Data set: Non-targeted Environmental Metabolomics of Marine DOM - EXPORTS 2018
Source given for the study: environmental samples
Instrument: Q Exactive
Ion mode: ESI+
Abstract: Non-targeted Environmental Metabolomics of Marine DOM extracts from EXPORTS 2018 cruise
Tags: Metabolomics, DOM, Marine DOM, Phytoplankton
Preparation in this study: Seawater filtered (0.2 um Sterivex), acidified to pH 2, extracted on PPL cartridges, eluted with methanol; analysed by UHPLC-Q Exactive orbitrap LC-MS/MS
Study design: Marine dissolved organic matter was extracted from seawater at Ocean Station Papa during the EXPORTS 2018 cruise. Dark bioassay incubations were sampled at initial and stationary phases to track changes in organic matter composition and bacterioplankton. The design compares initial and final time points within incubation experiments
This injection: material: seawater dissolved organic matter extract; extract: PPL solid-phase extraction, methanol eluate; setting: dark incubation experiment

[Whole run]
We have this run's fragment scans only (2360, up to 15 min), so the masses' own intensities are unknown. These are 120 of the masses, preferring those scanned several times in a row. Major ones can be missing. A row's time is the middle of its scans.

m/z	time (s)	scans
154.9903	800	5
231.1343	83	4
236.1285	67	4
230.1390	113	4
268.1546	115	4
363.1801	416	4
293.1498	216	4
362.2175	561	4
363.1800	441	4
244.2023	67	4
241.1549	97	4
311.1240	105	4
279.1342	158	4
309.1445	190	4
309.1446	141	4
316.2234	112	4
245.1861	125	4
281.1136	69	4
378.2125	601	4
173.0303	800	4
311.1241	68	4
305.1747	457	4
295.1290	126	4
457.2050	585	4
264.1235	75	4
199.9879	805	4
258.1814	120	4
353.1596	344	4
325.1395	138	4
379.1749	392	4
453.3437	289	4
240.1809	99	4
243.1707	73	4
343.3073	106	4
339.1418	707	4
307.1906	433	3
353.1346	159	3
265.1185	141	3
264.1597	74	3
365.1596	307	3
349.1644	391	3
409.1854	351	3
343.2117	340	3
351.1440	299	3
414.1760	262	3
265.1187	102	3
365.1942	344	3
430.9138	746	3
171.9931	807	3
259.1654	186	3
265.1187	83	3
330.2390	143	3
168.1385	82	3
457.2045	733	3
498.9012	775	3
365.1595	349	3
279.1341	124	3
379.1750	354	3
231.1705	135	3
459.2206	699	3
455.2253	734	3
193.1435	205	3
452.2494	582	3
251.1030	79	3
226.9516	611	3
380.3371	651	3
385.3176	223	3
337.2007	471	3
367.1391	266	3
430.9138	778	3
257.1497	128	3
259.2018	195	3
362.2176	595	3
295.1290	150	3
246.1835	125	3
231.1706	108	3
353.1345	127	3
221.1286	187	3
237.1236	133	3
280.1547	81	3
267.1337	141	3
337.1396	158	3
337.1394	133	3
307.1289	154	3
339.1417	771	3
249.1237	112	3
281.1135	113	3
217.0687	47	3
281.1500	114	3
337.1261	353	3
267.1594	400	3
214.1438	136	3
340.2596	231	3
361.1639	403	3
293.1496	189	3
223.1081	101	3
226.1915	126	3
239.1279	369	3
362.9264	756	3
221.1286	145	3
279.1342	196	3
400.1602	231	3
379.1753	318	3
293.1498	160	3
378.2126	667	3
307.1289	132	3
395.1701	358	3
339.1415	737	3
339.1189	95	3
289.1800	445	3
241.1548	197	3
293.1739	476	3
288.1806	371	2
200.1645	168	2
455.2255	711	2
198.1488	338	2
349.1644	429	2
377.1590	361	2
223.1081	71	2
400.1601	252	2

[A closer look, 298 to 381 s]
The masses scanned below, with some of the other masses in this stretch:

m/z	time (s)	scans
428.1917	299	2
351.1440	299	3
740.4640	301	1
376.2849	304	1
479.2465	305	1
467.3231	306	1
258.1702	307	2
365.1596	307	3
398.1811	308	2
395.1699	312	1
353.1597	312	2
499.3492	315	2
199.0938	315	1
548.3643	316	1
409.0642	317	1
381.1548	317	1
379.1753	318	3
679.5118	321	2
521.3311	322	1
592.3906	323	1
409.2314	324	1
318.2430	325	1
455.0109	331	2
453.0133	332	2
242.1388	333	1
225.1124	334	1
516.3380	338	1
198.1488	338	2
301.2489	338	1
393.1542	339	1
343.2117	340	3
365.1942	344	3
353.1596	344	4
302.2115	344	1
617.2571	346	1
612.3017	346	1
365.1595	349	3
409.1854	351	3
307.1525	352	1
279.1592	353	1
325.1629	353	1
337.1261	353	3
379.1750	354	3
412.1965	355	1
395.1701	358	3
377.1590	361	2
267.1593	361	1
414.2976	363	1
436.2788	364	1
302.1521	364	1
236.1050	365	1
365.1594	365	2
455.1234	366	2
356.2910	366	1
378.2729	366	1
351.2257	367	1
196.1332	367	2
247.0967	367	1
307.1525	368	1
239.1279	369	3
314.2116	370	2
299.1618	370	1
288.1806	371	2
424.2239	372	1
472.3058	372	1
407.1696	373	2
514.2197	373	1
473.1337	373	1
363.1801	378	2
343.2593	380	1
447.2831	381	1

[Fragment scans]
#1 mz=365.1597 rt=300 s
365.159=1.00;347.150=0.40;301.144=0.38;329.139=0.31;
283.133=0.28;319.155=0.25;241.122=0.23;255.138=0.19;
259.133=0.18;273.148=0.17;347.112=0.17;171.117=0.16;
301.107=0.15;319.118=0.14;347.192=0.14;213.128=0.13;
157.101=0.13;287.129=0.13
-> C19H25O7+; most likely C19H24O7 as [M+H]+. No structure assigned. (p = 0.87).
Annotated peaks: 365.159 C19H25O7+ (precursor); 347.150 C19H23O6+; 329.139 C19H21O5+; 319.155 C18H23O5+; 319.118 C17H19O6+; 301.144 C18H21O4+; 301.107 C17H17O5+; 283.133 C18H19O3+; 273.148 C17H21O3+; 259.133 C16H19O3+; 255.138 C17H19O2+; 241.122 C16H17O2+; 213.128 C15H17O+; 171.117 C13H15+; 157.101 C12H13+

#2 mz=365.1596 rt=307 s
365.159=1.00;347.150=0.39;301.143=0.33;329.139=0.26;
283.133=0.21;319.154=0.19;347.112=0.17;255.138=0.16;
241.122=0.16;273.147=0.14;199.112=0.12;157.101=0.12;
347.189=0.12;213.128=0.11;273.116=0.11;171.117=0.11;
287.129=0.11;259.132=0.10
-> Composition C19H25O7+; not identified further. (p = 1.00).
Annotated peaks: 365.159 C19H25O7+ (precursor); 347.150 C19H23O6+; 329.139 C19H21O5+; 319.154 C18H23O5+; 301.143 C18H21O4+; 287.129 C17H19O4+; 283.133 C18H19O3+; 259.132 C16H19O3+; 255.138 C17H19O2+; 241.122 C16H17O2+; 213.128 C15H17O+; 199.112 C14H15O+; 171.117 C13H15+; 157.101 C12H13+

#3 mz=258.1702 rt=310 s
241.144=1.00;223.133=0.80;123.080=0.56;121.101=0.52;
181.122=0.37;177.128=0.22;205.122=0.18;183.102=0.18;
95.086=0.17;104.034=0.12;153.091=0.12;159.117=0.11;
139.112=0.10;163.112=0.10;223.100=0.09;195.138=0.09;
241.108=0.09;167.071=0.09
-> Composition C13H24NO4+; not identified further. (p = 1.00).
Annotated peaks: 241.144 C13H21O4+; 223.133 C13H19O3+; 205.122 C13H17O2+; 195.138 C12H19O2+; 183.102 C10H15O3+; 181.122 C11H17O2+; 177.128 C12H17O+; 163.112 C11H15O+; 159.117 C12H15+; 153.091 C9H13O2+; 139.112 C9H15O+; 121.101 C9H13+; 95.086 C7H11+

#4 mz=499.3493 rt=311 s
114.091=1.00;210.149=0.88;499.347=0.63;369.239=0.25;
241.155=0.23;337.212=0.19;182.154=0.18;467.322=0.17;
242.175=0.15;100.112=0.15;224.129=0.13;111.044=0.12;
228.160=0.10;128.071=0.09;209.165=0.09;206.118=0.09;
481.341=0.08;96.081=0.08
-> C25H47N4O6+; most likely C25H46N4O6 as [M+H]+. No structure assigned. (p = 0.98). Class: Fatty Acyls.
Annotated peaks: 499.347 C25H47N4O6+ (precursor); 467.322 C24H43N4O5+; 369.239 C19H33N2O5+; 337.212 C18H29N2O4+; 242.175 C13H24NO3+; 241.155 C12H21N2O3+; 228.160 C12H22NO3+; 224.129 C12H18NO3+; 210.149 C12H20NO2+; 209.165 C12H21N2O+; 206.118 C12H16NO2+; 182.154 C11H20NO+; 128.071 C6H10NO2+; 114.091 C6H12NO+; 111.044 C6H7O2+; 100.112 C6H14N+; 96.081 C6H10N+

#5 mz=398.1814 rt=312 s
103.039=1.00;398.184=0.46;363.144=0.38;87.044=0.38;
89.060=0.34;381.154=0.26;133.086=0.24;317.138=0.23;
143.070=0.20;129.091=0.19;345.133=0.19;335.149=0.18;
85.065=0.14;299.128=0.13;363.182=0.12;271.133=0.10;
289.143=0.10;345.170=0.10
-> Composition C19H28NO8+; not identified further. (p = 1.00).
Annotated peaks: 398.184 C19H28NO8+ (precursor); 381.154 C19H25O8+; 363.144 C19H23O7+; 345.133 C19H21O6+; 335.149 C18H23O6+; 317.138 C18H21O5+; 299.128 C18H19O4+; 289.143 C17H21O4+; 271.133 C17H19O3+; 143.070 C7H11O3+; 133.086 C6H13O3+; 129.091 C7H13O2+; 103.039 C4H7O3+; 89.060 C4H9O2+; 87.044 C4H7O2+; 85.065 C5H9O+

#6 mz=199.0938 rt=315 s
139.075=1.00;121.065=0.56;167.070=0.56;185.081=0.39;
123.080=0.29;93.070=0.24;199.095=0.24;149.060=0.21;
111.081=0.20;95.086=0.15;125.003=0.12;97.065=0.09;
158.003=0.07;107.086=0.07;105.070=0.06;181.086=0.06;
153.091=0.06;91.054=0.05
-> Unassigned.

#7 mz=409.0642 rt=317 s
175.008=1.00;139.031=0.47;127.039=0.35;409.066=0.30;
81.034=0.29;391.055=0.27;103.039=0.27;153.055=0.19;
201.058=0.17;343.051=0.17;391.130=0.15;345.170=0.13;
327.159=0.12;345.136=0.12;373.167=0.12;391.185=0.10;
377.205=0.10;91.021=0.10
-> Precursor ion composition C14H11F2N8O3S+; no structure assigned.
Annotated peaks: 409.066 C14H11F2N8O3S+ (precursor); 391.055 C14H9F2N8O2S+; 201.058 C7H7F2N4O+; 103.039 C4H7O3+; 91.021 C3H7OS+

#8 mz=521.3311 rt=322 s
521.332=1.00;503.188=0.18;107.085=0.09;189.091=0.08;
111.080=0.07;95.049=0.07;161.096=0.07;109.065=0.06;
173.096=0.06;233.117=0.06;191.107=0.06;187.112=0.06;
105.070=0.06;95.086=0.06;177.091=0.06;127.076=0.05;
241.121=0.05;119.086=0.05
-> Best ion formula, uncertain: C25H46N4NaO6+. This ion alone may not settle the call. (p = 0.59).
Annotated peaks: 521.332 C25H46N4NaO6+ (precursor); 241.121 C14H15N3O+•; 233.117 C14H17O3+; 191.107 C12H15O2+; 189.091 C12H13O2+; 187.112 C13H15O+; 177.091 C11H13O2+; 173.096 C12H13O+; 161.096 C11H13O+; 127.076 C7H11O2+; 119.086 C9H11+; 111.080 C7H11O+; 109.065 C7H9O+; 107.085 C8H11+; 105.070 C8H9+; 95.086 C7H11+; 95.049 C6H7O+

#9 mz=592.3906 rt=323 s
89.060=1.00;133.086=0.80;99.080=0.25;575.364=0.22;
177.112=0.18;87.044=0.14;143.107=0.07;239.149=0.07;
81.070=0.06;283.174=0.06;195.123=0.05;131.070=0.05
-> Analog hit: dodecaethylene glycol | OCCOCCOCCOCCOCCOCCOCCOCCOCCOCCOCCOCCO | [M+NH4]+ | delta +28.0313 | +C2H4. Formula C26H54O13, [M+NH4]+. Treat the relationship as a lead only.
Annotated peaks: 575.364 C26H55O13+; 177.112 C8H17O4+; 133.086 C6H13O3+; 131.070 C6H11O3+; 89.060 C4H9O2+; 87.044 C4H7O2+

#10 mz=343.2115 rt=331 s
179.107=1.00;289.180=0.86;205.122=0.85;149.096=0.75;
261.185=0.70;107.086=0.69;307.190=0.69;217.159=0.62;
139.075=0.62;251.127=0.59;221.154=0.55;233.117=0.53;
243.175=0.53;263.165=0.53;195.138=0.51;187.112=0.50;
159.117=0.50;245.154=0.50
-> Composition C18H31O6+; not identified further. (p = 1.00).
Annotated peaks: 307.190 C18H27O4+; 289.180 C18H25O3+; 263.165 C16H23O3+; 261.185 C17H25O2+; 245.154 C16H21O2+; 243.175 C17H23O+; 221.154 C14H21O2+; 217.159 C15H21O+; 195.138 C12H19O2+; 187.112 C13H15O+; 179.107 C11H15O2+; 159.117 C12H15+; 149.096 C10H13O+; 139.075 C8H11O2+; 107.086 C8H11+

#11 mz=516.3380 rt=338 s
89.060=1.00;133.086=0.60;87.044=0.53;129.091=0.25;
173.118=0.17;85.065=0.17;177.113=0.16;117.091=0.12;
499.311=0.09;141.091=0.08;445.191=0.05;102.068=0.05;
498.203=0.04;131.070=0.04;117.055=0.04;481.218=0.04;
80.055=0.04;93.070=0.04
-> C23H50NO11+; most likely C23H46O11 as [M+NH4]+. No structure assigned. (p = 0.95).
Annotated peaks: 499.311 C23H47O11+; 177.113 C8H17O4+; 173.118 C9H17O3+; 141.091 C8H13O2+; 133.086 C6H13O3+; 131.070 C6H11O3+; 129.091 C7H13O2+; 117.091 C6H13O2+; 117.055 C5H9O3+; 93.070 C7H9+; 89.060 C4H9O2+; 87.044 C4H7O2+; 85.065 C5H9O+
Structure candidates for C23H46O11 [M+NH4]+, most likely first: C=CCOCCOCCOCCOCCOCCOCCOCCOCCOCCOCCO (0.34); not listed (0.66)

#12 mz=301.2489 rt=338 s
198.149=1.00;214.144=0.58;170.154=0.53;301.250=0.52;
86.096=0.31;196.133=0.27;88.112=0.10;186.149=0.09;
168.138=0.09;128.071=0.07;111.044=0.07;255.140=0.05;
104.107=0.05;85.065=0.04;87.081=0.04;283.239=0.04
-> C16H33N2O3+; most likely C16H32N2O3 as [M+H]+. No structure assigned. (p = 0.97).
Annotated peaks: 301.250 C16H33N2O3+ (precursor); 214.144 C11H20NO3+; 198.149 C11H20NO2+; 186.149 C10H20NO2+; 170.154 C10H20NO+; 168.138 C10H18NO+; 128.071 C6H10NO2+; 111.044 C6H7O2+; 104.107 C5H14NO+; 88.112 C5H14N+; 87.081 C5H11O+; 86.096 C5H12N+; 85.065 C5H9O+
Structure candidates for C16H32N2O3 [M+H]+, most likely first: CCCCCNC(=O)CCCCC(=O)NCCCCCO (in silico) (0.18); not listed (0.82)

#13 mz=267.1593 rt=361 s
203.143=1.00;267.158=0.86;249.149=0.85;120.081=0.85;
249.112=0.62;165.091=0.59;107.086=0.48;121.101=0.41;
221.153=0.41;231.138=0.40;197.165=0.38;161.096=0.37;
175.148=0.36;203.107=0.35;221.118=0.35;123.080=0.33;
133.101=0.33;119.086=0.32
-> Precursor loses H2O to 249.149, CH2O2 to 221.153, CH2O2 + H2O to 203.143, C6H10O4 to 121.101. Low-mass fragments fit 165.091 C10H13O2+, 133.101 C10H13+, 121.101 C9H13+, 120.081 C8H10N+, 119.086 C9H11+, 107.086 C8H11+.

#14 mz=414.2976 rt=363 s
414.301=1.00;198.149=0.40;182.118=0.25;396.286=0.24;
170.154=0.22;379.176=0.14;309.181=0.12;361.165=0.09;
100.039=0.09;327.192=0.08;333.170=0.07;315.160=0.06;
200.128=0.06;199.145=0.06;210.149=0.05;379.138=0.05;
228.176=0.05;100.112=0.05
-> Precursor loses H2O to 396.286. Candidate ion formulas, none certain: C19H45NO6P+, score 0.66; C21H40N3O5+, score 0.30. Assuming C19H45NO6P+: peaks explained: 396.286 C19H43NO5P+, 327.192 C14H32O6P+, 210.149 C12H20NO2+, 200.128 C10H18NO3+, 198.149 C11H20NO2+, 182.118 C10H16NO2+, 170.154 C10H20NO+, 100.112 C6H14N+, 100.039 C4H6NO2+.

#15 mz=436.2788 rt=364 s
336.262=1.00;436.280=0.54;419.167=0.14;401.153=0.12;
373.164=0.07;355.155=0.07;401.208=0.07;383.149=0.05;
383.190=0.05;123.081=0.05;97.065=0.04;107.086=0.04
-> C21H39N3NaO5+; most likely C21H39N3O5 as [M+Na]+. No structure assigned. This ion alone may not settle the call. (p = 0.90).
Annotated peaks: 436.280 C21H39N3NaO5+ (precursor); 336.262 C17H35N3NaO2+; 107.086 C8H11+; 97.065 C6H9O+

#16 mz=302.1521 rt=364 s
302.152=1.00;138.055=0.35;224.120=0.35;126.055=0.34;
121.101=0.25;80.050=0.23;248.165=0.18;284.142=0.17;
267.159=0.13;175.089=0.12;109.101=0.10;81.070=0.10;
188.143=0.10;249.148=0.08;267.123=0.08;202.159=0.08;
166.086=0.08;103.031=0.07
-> Precursor loses H2O to 284.142. Candidate ion formulas, none certain: C14H25NO4P+, score 0.74; C15H25ClNO3+, score 0.10. Top candidate: [M+H]+ of C14H24NO4P. Assuming C14H25NO4P+: peaks explained: 284.142 C14H23NO3P+, 202.159 C14H20N+, 188.143 C13H18N+, 121.101 C9H13+, 109.101 C8H13+, 81.070 C6H9+, 80.050 C5H6N+.

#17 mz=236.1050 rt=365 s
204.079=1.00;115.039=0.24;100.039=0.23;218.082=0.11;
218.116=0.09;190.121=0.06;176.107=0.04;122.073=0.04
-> C10H19ClNO3+; most likely C10H18ClNO3 as [M+H]+. No structure assigned. (p = 0.78).
Annotated peaks: 204.079 C9H15ClNO2+; 122.073 C5H13ClN+; 115.039 C5H7O3+; 100.039 C4H6NO2+
Structure candidates for C10H18ClNO3 [M+H]+, most likely first: COC(=O)CCC(=O)NCCCCCCl (in silico) (0.23); not listed (0.77)

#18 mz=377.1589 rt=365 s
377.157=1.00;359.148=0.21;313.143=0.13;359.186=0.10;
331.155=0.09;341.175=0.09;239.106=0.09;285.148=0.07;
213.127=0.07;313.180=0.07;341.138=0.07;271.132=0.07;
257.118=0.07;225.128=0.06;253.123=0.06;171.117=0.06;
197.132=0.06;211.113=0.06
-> Precursor loses H2O to 359.148, 2 H2O to 341.138, CH2O2 + H2O to 313.143. Low-mass fragments fit 171.117 C13H15+.

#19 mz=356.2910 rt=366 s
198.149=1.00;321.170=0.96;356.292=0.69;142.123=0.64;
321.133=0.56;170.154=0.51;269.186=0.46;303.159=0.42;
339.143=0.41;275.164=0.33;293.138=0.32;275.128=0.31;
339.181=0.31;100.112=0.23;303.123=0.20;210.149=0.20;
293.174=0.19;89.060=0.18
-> C19H38N3O3+; most likely C19H37N3O3 as [M+H]+. No structure assigned.

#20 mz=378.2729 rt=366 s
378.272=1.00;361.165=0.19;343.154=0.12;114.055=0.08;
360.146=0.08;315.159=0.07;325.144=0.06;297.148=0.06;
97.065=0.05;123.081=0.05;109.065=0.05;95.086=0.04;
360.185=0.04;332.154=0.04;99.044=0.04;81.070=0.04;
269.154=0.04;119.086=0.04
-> Elutes with scan 19, and together they fit one molecule, C19H37N3O3, as [M+H]+ there and [M+Na]+ here. That would make the ion C19H37N3NaO3+.

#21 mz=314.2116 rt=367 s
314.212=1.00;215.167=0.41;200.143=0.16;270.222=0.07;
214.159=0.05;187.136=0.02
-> Composition C20H28NO2+; not identified further. This scan alone may not settle the call. (p = 0.91).
Annotated peaks: 314.212 C20H28NO2+ (precursor); 270.222 C19H28N+; 215.167 C15H21N+•; 214.159 C15H20N+; 200.143 C14H18N+

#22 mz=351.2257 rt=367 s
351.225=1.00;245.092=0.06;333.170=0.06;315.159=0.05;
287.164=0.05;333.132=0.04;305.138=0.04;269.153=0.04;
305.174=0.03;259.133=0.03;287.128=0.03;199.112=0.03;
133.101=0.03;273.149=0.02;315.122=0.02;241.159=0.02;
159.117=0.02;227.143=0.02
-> Composition C17H32N2NaO4+; not identified further. This ion alone may not settle the call.

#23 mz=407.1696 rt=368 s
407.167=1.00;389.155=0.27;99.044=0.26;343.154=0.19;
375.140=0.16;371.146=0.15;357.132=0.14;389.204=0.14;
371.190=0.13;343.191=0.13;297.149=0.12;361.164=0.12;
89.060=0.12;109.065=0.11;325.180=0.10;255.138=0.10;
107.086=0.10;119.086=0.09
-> Precursor loses CH2O2 to 361.164, CH2O2 + H2O to 343.154. Low-mass fragments fit 119.086 C9H11+, 109.065 C7H9O+, 107.086 C8H11+, 99.044 C5H7O2+, 89.060 C4H9O2+.

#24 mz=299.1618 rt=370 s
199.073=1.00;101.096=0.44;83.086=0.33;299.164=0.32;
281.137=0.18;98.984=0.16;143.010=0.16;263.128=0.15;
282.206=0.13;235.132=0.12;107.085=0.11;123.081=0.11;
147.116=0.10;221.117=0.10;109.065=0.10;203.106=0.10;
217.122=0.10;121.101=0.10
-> [M+H]+ of C12H27O6P; best candidate, uncertain: Bis(2-butoxyethyl) hydrogen phosphate, CCCCOCCOP(=O)(O)OCCOCCCC. (p = 0.60). Class: Organic phosphoric acids and derivatives.
Annotated peaks: 299.164 C12H28O6P+ (precursor); 199.073 C6H16O5P+; 147.116 C11H15+; 143.010 C2H8O5P+; 121.101 C9H13+; 109.065 C7H9O+; 107.085 C8H11+; 101.096 C6H13O+; 98.984 H4O4P+; 83.086 C6H11+
Structure candidates for C12H27O6P [M+H]+, most likely first: Bis(2-butoxyethyl) hydrogen phosphate, CCCCOCCOP(=O)(O)OCCOCCCC (0.60); not listed (0.40)

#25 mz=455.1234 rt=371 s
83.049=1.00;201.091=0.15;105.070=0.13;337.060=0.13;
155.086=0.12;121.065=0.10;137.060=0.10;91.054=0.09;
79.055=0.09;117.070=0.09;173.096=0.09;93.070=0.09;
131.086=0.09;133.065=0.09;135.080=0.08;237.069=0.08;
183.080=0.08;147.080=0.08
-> Candidate ion formulas, none certain: C18H23N4O8S+, score 0.59; C26H19N2O6+, score 0.20. Top candidate: [M+H]+ of C18H22N4O8S. Assuming C18H23N4O8S+: fragments: 337.060 C13H13N4O5S+, 237.069 C11H13N2O2S+, 201.091 C13H13O2+, 173.096 C12H13O+, 155.086 C12H11+, 147.080 C10H11O+, 137.060 C8H9O2+, 135.080 C9H11O+, 133.065 C9H9O+, 131.086 C10H11+, 121.065 C8H9O+, 117.070 C9H9+, 105.070 C8H9+, 93.070 C7H9+, 91.054 C7H7+, 83.049 C5H7O+, 79.055 C6H7+.

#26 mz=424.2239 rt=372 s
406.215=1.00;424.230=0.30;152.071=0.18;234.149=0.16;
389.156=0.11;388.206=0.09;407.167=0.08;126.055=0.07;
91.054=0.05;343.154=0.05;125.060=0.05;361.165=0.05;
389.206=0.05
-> Low-mass fragments fit 152.071 C8H10NO2+, 126.055 C6H8NO2+, 91.054 C7H7+.

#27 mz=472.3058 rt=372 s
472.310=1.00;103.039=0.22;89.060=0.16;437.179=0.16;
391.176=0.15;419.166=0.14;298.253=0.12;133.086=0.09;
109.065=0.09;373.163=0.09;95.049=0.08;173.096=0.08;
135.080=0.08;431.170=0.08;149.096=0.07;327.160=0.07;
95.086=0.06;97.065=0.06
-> Low-mass fragments fit 149.096 C10H13O+, 133.086 C6H13O3+, 109.065 C7H9O+, 103.039 C4H7O3+, 97.065 C6H9O+, 95.086 C7H11+, 95.049 C6H7O+, 89.060 C4H9O2+.

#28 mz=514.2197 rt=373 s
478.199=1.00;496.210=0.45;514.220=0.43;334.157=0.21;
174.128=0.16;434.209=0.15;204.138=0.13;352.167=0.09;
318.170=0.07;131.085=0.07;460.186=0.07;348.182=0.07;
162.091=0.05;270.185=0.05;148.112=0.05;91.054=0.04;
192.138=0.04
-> Precursor loses H2O to 496.210, 2 H2O to 478.199, C6H12O6 to 334.157. Candidate ion formulas, none certain: C24H37NO9P+, score 0.64; C29H33NNaO6+, score 0.16; C26H37KNO7+, score 0.10. Top candidate: [M+H]+ of C24H36NO9P. Assuming C24H37NO9P+: peaks explained: 496.210 C24H35NO8P+, 478.199 C24H33NO7P+, 434.209 C23H33NO5P+, 352.167 C18H27NO4P+, 348.182 C19H26NO5+, 334.157 C18H25NO3P+, 318.170 C18H24NO4+, 270.185 C18H24NO+, 204.138 C13H18NO+, 192.138 C12H18NO+, 174.128 C12H16N+, 162.091 C10H12NO+, 148.112 C10H14N+, 131.085 C10H11+, 91.054 C7H7+.

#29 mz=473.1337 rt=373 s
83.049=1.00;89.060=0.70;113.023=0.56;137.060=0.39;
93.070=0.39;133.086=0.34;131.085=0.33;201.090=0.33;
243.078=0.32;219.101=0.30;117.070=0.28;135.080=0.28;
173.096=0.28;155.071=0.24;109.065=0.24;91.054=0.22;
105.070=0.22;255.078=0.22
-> Low-mass fragments fit 155.071 C8H11O3+, 135.080 C9H11O+, 133.086 C6H13O3+, 131.085 C10H11+, 117.070 C9H9+, 113.023 C5H5O3+, 109.065 C7H9O+, 105.070 C8H9+, 93.070 C7H9+, 91.054 C7H7+, 89.060 C4H9O2+, 83.049 C5H7O+. Candidate ion formulas, none certain: C18H25N4O9S+, score 0.08.

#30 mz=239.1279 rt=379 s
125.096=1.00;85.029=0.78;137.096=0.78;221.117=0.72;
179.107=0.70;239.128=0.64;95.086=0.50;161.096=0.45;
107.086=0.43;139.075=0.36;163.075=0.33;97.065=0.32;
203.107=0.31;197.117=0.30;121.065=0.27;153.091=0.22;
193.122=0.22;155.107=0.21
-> C13H19O4+; most likely C13H18O4 as [M+H]+. No structure assigned. (p = 0.96).
Annotated peaks: 239.128 C13H19O4+ (precursor); 221.117 C13H17O3+; 203.107 C13H15O2+; 197.117 C11H17O3+; 193.122 C12H17O2+; 179.107 C11H15O2+; 163.075 C10H11O2+; 161.096 C11H13O+; 155.107 C9H15O2+; 153.091 C9H13O2+; 139.075 C8H11O2+; 137.096 C9H13O+; 125.096 C8H13O+; 121.065 C8H9O+; 107.086 C8H11+; 97.065 C6H9O+; 95.086 C7H11+; 85.029 C4H5O2+

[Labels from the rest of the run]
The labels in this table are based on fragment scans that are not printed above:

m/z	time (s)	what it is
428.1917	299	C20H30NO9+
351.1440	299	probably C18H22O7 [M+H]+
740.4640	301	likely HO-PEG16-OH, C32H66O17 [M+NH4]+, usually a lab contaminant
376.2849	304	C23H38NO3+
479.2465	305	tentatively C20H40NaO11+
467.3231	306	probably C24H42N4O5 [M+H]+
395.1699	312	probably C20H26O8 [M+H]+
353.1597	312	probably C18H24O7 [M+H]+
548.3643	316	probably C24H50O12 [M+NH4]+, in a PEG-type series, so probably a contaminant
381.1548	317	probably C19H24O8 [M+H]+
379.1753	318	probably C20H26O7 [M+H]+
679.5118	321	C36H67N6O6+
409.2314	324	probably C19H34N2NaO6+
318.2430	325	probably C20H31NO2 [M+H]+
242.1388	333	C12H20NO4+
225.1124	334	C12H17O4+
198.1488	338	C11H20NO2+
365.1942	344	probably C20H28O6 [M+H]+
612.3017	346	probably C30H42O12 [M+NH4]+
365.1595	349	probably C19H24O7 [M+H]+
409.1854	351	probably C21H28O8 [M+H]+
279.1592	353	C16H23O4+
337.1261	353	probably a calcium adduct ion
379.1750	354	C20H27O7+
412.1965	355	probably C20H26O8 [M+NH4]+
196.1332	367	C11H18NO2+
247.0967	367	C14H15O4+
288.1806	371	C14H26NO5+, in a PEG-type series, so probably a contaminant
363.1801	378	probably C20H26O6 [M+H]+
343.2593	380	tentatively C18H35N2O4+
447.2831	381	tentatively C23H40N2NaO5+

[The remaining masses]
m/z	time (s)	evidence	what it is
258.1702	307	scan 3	C13H24NO4+
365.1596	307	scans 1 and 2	probably C19H24O7 [M+H]+
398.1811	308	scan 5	C19H28NO8+
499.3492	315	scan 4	probably C25H46N4O6 [M+H]+
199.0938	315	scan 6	unlabelled
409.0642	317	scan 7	C14H11F2N8O3S+
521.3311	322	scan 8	tentatively C25H46N4NaO6+
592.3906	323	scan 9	probably C26H54O13 [M+NH4]+, in a PEG-type series, so probably a contaminant
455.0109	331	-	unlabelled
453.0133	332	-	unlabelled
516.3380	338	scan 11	probably C23H46O11 [M+NH4]+, in a PEG-type series, so probably a contaminant
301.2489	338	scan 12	probably C16H32N2O3 [M+H]+
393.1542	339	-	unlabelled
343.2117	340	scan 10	C18H31O6+
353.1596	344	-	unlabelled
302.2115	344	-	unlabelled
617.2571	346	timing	probably [M+Na]+ of the molecule that gives 612.3017 (C30H42O12)
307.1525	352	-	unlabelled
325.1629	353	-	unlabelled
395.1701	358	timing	probably [M+H]+ of the molecule that gives 412.1965 (C20H26O8)
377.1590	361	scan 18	unlabelled
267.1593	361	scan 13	unlabelled
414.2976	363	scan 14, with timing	probably [M+H]+ of the molecule that gives 436.2788 (C21H39N3O5)
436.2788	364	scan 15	probably C21H39N3O5 [M+Na]+
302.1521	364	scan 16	unlabelled
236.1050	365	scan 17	probably C10H18ClNO3 [M+H]+
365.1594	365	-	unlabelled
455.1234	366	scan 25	unlabelled
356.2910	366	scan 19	probably C19H37N3O3 [M+H]+
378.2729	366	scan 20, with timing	probably [M+Na]+ of the molecule that gives 356.2910 (C19H37N3O3)
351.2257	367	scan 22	probably C17H32N2NaO4+
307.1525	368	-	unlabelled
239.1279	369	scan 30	probably C13H18O4 [M+H]+
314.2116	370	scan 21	probably C20H28NO2+
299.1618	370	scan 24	tentatively Bis(2-butoxyethyl) hydrogen phosphate, C12H27O6P [M+H]+, usually a lab contaminant
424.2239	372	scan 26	unlabelled
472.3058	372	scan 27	unlabelled
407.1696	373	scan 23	unlabelled
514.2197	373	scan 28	unlabelled
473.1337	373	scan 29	unlabelled

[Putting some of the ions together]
- At 346 s, 2 masses probably come from one molecule, C30H42O12: 612.3017 [M+NH4]+ and 617.2571 [M+Na]+.
- At 355 s, 2 masses probably come from one molecule, C20H26O8: 412.1965 [M+NH4]+ and 395.1701 [M+H]+.
- At 364 s, 2 masses probably come from one molecule, C21H39N3O5: 436.2788 [M+Na]+ and 414.2976 [M+H]+.
- At 366 s, 2 masses probably come from one molecule, C19H37N3O3: 356.2910 [M+H]+ and 378.2729 [M+Na]+.